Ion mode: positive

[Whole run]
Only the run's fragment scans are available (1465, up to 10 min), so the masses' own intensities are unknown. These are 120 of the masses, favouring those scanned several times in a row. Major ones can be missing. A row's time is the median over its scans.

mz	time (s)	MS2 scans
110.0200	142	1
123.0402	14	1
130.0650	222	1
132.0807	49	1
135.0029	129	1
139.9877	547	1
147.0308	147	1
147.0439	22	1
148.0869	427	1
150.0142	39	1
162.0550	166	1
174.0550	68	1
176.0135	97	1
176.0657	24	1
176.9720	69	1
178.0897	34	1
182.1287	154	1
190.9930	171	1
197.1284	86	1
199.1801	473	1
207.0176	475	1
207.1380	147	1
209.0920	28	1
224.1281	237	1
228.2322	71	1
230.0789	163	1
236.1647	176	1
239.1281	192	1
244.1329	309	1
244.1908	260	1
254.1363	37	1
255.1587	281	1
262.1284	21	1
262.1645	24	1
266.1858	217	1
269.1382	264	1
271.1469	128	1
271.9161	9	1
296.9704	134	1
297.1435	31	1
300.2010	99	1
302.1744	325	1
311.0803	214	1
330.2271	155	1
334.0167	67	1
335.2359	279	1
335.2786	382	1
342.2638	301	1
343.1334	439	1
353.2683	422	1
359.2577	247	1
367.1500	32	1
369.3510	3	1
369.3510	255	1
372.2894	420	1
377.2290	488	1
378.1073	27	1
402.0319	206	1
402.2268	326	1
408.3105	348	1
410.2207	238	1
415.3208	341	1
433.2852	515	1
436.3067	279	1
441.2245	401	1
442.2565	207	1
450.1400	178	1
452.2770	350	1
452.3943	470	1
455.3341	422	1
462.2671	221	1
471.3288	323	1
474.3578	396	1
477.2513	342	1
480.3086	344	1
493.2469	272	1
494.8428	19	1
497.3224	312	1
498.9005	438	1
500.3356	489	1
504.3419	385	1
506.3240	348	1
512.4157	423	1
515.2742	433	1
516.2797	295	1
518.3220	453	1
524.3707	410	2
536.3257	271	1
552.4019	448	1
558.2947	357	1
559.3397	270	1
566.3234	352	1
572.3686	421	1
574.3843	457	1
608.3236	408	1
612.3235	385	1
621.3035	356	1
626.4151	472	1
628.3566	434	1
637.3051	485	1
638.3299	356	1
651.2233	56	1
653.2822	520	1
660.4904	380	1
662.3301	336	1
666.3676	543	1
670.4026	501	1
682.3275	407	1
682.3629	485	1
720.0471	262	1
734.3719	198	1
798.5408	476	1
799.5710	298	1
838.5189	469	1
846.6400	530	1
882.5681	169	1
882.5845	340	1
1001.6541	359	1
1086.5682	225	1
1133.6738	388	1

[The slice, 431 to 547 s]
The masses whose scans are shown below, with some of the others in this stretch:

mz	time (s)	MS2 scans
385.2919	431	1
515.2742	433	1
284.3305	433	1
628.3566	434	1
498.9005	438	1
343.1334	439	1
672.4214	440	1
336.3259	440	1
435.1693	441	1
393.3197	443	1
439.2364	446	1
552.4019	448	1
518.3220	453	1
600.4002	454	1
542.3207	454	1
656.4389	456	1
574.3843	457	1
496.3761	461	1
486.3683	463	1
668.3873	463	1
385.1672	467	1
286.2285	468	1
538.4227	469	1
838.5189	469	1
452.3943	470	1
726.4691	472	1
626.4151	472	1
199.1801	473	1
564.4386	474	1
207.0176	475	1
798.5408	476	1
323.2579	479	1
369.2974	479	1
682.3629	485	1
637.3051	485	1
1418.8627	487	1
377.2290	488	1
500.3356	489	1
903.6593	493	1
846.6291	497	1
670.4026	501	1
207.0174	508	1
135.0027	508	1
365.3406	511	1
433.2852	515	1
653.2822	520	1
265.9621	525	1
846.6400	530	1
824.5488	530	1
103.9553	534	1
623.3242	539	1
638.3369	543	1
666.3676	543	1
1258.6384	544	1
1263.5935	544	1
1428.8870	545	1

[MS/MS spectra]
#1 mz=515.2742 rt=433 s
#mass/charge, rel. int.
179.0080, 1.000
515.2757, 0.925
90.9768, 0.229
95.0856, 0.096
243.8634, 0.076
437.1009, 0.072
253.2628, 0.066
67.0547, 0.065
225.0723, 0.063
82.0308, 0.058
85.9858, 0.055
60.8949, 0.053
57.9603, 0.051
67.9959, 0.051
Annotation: Fragments with one fitting formula: 95.0856 C7H11+, 67.0547 C5H7+. No formula scored well. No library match.

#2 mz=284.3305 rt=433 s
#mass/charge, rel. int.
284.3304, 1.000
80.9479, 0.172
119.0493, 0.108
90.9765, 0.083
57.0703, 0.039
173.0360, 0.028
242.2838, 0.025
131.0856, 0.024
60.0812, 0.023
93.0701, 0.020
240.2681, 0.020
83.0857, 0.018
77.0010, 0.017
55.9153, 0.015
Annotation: Tentative composition C19H42N+.

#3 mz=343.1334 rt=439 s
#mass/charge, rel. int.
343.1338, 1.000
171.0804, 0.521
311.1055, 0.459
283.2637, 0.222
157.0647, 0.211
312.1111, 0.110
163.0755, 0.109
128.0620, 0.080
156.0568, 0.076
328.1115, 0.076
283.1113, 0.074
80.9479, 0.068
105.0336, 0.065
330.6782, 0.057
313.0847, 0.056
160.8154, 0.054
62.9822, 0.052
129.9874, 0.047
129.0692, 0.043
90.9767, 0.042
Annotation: Tentative composition C23H19O3+.
Fragment ions:
105.0336 C7H5O+
128.0620 C10H8+•
129.0692 C10H9+
156.0568 C11H8O+•
157.0647 C11H9O+
163.0755 C10H11O2+
171.0804 C12H11O+
283.1113 C21H15O+ (C2H4O2 lost)
311.1055 C22H15O2+ (CH4O lost)
343.1338 precursor

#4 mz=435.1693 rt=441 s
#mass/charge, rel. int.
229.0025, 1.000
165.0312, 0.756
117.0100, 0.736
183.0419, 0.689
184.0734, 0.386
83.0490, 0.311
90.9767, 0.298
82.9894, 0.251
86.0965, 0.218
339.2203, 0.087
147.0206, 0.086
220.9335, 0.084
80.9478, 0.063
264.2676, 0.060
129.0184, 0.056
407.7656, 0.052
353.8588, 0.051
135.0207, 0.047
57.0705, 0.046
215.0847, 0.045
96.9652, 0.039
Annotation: Fragments with one fitting formula: 129.0184 C5H5O4+, 86.0965 C5H12N+, 83.0490 C5H7O+. No formula scored well. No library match.

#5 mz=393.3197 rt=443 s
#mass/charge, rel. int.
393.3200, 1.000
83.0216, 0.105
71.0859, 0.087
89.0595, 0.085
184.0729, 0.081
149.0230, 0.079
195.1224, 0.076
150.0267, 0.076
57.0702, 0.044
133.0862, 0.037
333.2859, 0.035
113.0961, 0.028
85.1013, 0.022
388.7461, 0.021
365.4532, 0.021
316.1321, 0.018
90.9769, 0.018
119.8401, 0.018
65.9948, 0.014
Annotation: Fragments with one fitting formula: 133.0862 C6H13O3+, 113.0961 C7H13O+, 89.0595 C4H9O2+, 85.1013 C6H13+, 71.0859 C5H11+, 57.0702 C4H9+. Often a marker: 133.0862 (polyethylene glycol unit), 89.0595 (polyethylene glycol unit); isomers are possible. No formula scored well. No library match.

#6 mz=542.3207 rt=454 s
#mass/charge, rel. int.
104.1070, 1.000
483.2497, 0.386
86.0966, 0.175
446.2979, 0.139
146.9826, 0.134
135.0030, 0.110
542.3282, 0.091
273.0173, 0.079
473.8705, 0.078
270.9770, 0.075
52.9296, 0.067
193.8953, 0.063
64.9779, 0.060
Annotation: Ion C26H50NNaO7P+, likely [M+Na]+ of C26H50NO7P; structure open. Likely class: Glycerophospholipids.
Fragment ions:
86.0966 C5H12N+
104.1070 C5H14NO+
146.9826 C2H5NaO4P+
483.2497 C23H41NaO7P+ (C3H9N lost)
542.3282 precursor

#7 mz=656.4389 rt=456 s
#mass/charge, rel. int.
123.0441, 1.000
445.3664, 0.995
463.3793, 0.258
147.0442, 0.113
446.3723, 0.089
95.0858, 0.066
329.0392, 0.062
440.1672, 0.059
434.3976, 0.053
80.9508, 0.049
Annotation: Fragments with one fitting formula: 123.0441 C7H7O2+, 95.0858 C7H11+. No formula scored well. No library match.

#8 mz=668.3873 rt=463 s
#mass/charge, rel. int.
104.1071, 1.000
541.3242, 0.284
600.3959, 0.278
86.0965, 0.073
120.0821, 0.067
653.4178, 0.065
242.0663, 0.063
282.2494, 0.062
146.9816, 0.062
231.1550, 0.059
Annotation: Fragments with one fitting formula: 104.1071 C5H14NO+, 86.0965 C5H12N+. Often a marker: 104.1071 (choline); isomers are possible. No formula scored well. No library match.

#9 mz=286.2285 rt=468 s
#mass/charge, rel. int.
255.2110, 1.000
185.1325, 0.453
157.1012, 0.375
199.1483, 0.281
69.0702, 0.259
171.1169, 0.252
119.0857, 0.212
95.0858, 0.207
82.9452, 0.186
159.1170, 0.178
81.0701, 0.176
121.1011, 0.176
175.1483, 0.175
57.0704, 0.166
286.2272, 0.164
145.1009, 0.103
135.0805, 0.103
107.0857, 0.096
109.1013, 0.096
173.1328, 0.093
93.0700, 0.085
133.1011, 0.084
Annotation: Fragments with one fitting formula: 173.1328 C13H17+, 171.1169 C13H15+, 159.1170 C12H15+, 157.1012 C12H13+, 145.1009 C11H13+, 133.1011 C10H13+, 121.1011 C9H13+, 119.0857 C9H11+, 109.1013 C8H13+, 107.0857 C8H11+, 95.0858 C7H11+, 93.0700 C7H9+, 81.0701 C6H9+, 69.0702 C5H9+, 57.0704 C4H9+. No formula scored well. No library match.

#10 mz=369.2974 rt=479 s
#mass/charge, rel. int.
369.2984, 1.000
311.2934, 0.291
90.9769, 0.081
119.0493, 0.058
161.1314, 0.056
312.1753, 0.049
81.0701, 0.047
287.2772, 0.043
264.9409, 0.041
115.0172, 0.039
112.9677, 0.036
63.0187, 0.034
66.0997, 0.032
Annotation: Tentative composition C20H42NaO4+. This ion alone may not settle the call.

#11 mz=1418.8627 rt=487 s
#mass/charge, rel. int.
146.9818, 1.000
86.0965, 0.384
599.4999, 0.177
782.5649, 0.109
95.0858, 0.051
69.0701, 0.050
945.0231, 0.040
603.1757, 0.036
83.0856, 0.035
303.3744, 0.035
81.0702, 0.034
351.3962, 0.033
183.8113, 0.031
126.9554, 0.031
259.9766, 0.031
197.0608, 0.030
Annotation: Fragments with one fitting formula: 95.0858 C7H11+, 86.0965 C5H12N+. Often a marker: 86.0965 (leucine or isoleucine immonium); isomers are possible. No formula scored well. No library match.

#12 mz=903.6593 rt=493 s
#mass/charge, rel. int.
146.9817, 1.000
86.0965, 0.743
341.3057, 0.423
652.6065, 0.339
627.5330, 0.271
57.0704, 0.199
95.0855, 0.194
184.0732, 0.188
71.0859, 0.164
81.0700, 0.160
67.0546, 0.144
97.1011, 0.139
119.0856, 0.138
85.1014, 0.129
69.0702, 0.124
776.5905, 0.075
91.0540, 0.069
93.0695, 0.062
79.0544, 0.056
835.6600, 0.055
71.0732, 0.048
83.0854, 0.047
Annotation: Tentative composition C52H92N2O8P+. This ion alone may not settle the call.
Fragment ions:
57.0704 C4H9+
67.0546 C5H7+
69.0702 C5H9+
71.0859 C5H11+
79.0544 C6H7+
81.0700 C6H9+
83.0854 C6H11+
85.1014 C6H13+
86.0965 C5H12N+
91.0540 C7H7+
93.0695 C7H9+
95.0855 C7H11+
97.1011 C7H13+
119.0856 C9H11+
184.0732 C5H15NO4P+
341.3057 C21H41O3+
835.6600 C50H92O7P+ (C2N2O lost)

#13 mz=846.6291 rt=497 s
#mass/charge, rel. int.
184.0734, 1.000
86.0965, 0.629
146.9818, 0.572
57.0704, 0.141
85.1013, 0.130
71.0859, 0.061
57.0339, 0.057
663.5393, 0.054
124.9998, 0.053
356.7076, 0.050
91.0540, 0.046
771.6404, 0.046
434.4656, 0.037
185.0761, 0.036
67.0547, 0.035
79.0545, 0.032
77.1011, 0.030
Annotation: Fragments with one fitting formula: 86.0965 C5H12N+, 85.1013 C6H13+, 71.0859 C5H11+, 57.0704 C4H9+, 57.0339 C3H5O+. No formula scored well. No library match.

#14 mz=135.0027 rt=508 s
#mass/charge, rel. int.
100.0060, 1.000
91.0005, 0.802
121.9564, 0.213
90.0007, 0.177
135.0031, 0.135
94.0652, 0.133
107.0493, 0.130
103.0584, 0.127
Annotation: No formula scored well. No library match.

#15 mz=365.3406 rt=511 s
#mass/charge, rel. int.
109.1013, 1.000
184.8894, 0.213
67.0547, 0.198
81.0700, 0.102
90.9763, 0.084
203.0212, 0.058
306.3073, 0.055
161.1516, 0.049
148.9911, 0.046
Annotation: Tentative composition C24H45O2+.
Fragment ions:
67.0547 C5H7+
81.0700 C6H9+
109.1013 C8H13+

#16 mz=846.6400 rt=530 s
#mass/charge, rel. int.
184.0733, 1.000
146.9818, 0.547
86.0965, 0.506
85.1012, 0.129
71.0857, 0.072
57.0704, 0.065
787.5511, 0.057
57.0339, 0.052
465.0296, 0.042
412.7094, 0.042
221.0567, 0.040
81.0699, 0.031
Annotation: Fragments with one fitting formula: 86.0965 C5H12N+, 85.1012 C6H13+, 71.0857 C5H11+, 57.0704 C4H9+, 57.0339 C3H5O+. No formula scored well. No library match.

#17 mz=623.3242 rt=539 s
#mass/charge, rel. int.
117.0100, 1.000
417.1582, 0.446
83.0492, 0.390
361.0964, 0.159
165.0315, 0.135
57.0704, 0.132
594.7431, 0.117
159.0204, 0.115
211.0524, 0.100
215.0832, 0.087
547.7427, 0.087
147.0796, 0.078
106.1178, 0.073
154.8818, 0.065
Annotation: Fragments with one fitting formula: 83.0492 C5H7O+, 57.0704 C4H9+. Tentative formulas, best first: C33H53O7P2+ 0.14. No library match.

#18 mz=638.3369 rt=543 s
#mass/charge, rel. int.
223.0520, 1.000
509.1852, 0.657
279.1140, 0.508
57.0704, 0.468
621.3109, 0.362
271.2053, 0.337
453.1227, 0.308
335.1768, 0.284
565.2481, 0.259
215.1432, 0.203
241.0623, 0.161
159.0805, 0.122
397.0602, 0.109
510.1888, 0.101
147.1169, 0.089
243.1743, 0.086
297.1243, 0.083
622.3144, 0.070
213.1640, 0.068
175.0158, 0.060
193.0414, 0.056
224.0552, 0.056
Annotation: [M+NH4]+ of C33H50O7P2; best candidate, uncertain: CC(C)(C)c1ccc(OP2OCC3(CO2)COP(=O)(Oc2ccc(C(C)(C)C)cc2C(C)(C)C)OC3)c(C(C)(C)C)c1.
Fragment ions:
57.0704 C4H9+
147.1169 C11H15+
159.0805 C11H11O+
175.0158 C6H8O4P+
213.1640 C16H21+
215.1432 C15H19O+
223.0520 C11H12O3P+
241.0623 C11H14O4P+
243.1743 C17H23O+
271.2053 C19H27O+
279.1140 C15H20O3P+
297.1243 C15H22O4P+
335.1768 C19H28O3P+
397.0602 C17H19O7P2+
453.1227 C21H27O7P2+
509.1852 C25H35O7P2+
565.2481 C29H43O7P2+ (C4H11N lost)
621.3109 C33H51O7P2+ (NH3 lost)
Structure candidates for C33H50O7P2 [M+NH4]+, most likely first:
CC(C)(C)c1ccc(OP2OCC3(CO2)COP(=O)(Oc2ccc(C(C)(C)C)cc2C(C)(C)C)OC3)c(C(C)(C)C)c1: 55%
something else: 45%

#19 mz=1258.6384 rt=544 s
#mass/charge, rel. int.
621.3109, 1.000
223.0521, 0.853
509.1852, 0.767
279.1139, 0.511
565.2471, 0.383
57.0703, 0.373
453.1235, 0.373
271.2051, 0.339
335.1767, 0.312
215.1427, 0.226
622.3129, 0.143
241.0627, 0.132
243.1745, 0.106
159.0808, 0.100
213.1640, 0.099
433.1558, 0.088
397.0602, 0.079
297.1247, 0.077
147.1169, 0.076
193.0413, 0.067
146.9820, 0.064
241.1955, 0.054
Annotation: Elutes with scan 18, and the two masses fit one molecule, C33H50O7P2, as [M+NH4]+ there and [2M+NH4]+ here. Going by this scan only: Fragments with one fitting formula: 147.1169 C11H15+, 57.0703 C4H9+. No formula scored well. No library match.

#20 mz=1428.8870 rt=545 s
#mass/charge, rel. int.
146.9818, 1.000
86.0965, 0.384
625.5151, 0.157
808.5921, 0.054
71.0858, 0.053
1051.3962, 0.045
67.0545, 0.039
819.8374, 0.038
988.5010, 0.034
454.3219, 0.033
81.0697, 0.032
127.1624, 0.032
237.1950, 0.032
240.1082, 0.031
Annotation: Fragments with one fitting formula: 86.0965 C5H12N+, 71.0858 C5H11+. Often a marker: 86.0965 (leucine or isoleucine immonium); isomers are possible. No formula scored well. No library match.

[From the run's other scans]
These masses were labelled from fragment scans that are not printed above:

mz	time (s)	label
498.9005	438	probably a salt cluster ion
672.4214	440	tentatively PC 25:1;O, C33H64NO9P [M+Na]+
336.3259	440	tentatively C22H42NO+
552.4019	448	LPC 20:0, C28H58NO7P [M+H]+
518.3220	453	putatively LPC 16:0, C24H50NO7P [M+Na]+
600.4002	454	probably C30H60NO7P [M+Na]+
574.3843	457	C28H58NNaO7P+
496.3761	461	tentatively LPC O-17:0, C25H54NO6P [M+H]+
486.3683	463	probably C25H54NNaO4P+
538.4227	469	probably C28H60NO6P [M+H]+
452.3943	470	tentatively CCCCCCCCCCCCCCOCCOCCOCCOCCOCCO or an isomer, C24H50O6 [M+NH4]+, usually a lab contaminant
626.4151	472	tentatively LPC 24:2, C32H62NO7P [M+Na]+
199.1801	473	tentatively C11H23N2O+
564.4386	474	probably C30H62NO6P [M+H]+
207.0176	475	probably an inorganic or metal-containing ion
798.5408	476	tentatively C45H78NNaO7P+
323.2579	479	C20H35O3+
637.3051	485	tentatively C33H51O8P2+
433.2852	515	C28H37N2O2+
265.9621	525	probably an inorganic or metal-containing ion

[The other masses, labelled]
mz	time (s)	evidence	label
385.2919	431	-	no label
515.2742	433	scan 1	no label
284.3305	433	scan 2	tentatively C19H42N+
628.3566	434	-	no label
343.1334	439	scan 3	tentatively C23H19O3+
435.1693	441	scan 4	no label
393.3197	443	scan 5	no label
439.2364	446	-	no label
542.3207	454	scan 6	probably C26H50NO7P [M+Na]+
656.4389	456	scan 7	no label
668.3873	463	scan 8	no label
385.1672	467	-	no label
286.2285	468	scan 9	no label
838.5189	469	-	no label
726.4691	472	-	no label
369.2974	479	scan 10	tentatively C20H42NaO4+
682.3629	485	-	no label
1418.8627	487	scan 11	no label
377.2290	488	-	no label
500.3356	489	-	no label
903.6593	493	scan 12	tentatively C52H92N2O8P+
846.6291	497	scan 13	no label
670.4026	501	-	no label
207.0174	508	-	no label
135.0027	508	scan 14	no label
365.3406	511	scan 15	tentatively C24H45O2+
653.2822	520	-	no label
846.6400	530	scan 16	no label
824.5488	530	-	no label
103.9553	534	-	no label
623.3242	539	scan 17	no label
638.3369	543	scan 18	tentatively CC(C)(C)c1ccc(OP2OCC3(CO2)COP(=O)(Oc2ccc(C(C)(C)C)cc2C(C)(C)C)OC3)c(C(C)(C)C)c1, C33H50O7P2 [M+NH4]+, usually a lab contaminant
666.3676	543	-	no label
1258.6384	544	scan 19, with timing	probably [2M+NH4]+ of the molecule that gives 638.3369 (C33H50O7P2), usually a lab contaminant
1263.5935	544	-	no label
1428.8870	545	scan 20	no label

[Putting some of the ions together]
- At 543 s, 2 masses probably come from one molecule, tentatively CC(C)(C)c1ccc(OP2OCC3(CO2)COP(=O)(Oc2ccc(C(C)(C)C)cc2C(C)(C)C)OC3)c(C(C)(C)C)c1 (C33H50O7P2), usually a lab contaminant: 638.3369 [M+NH4]+ and 1258.6384 [2M+NH4]+.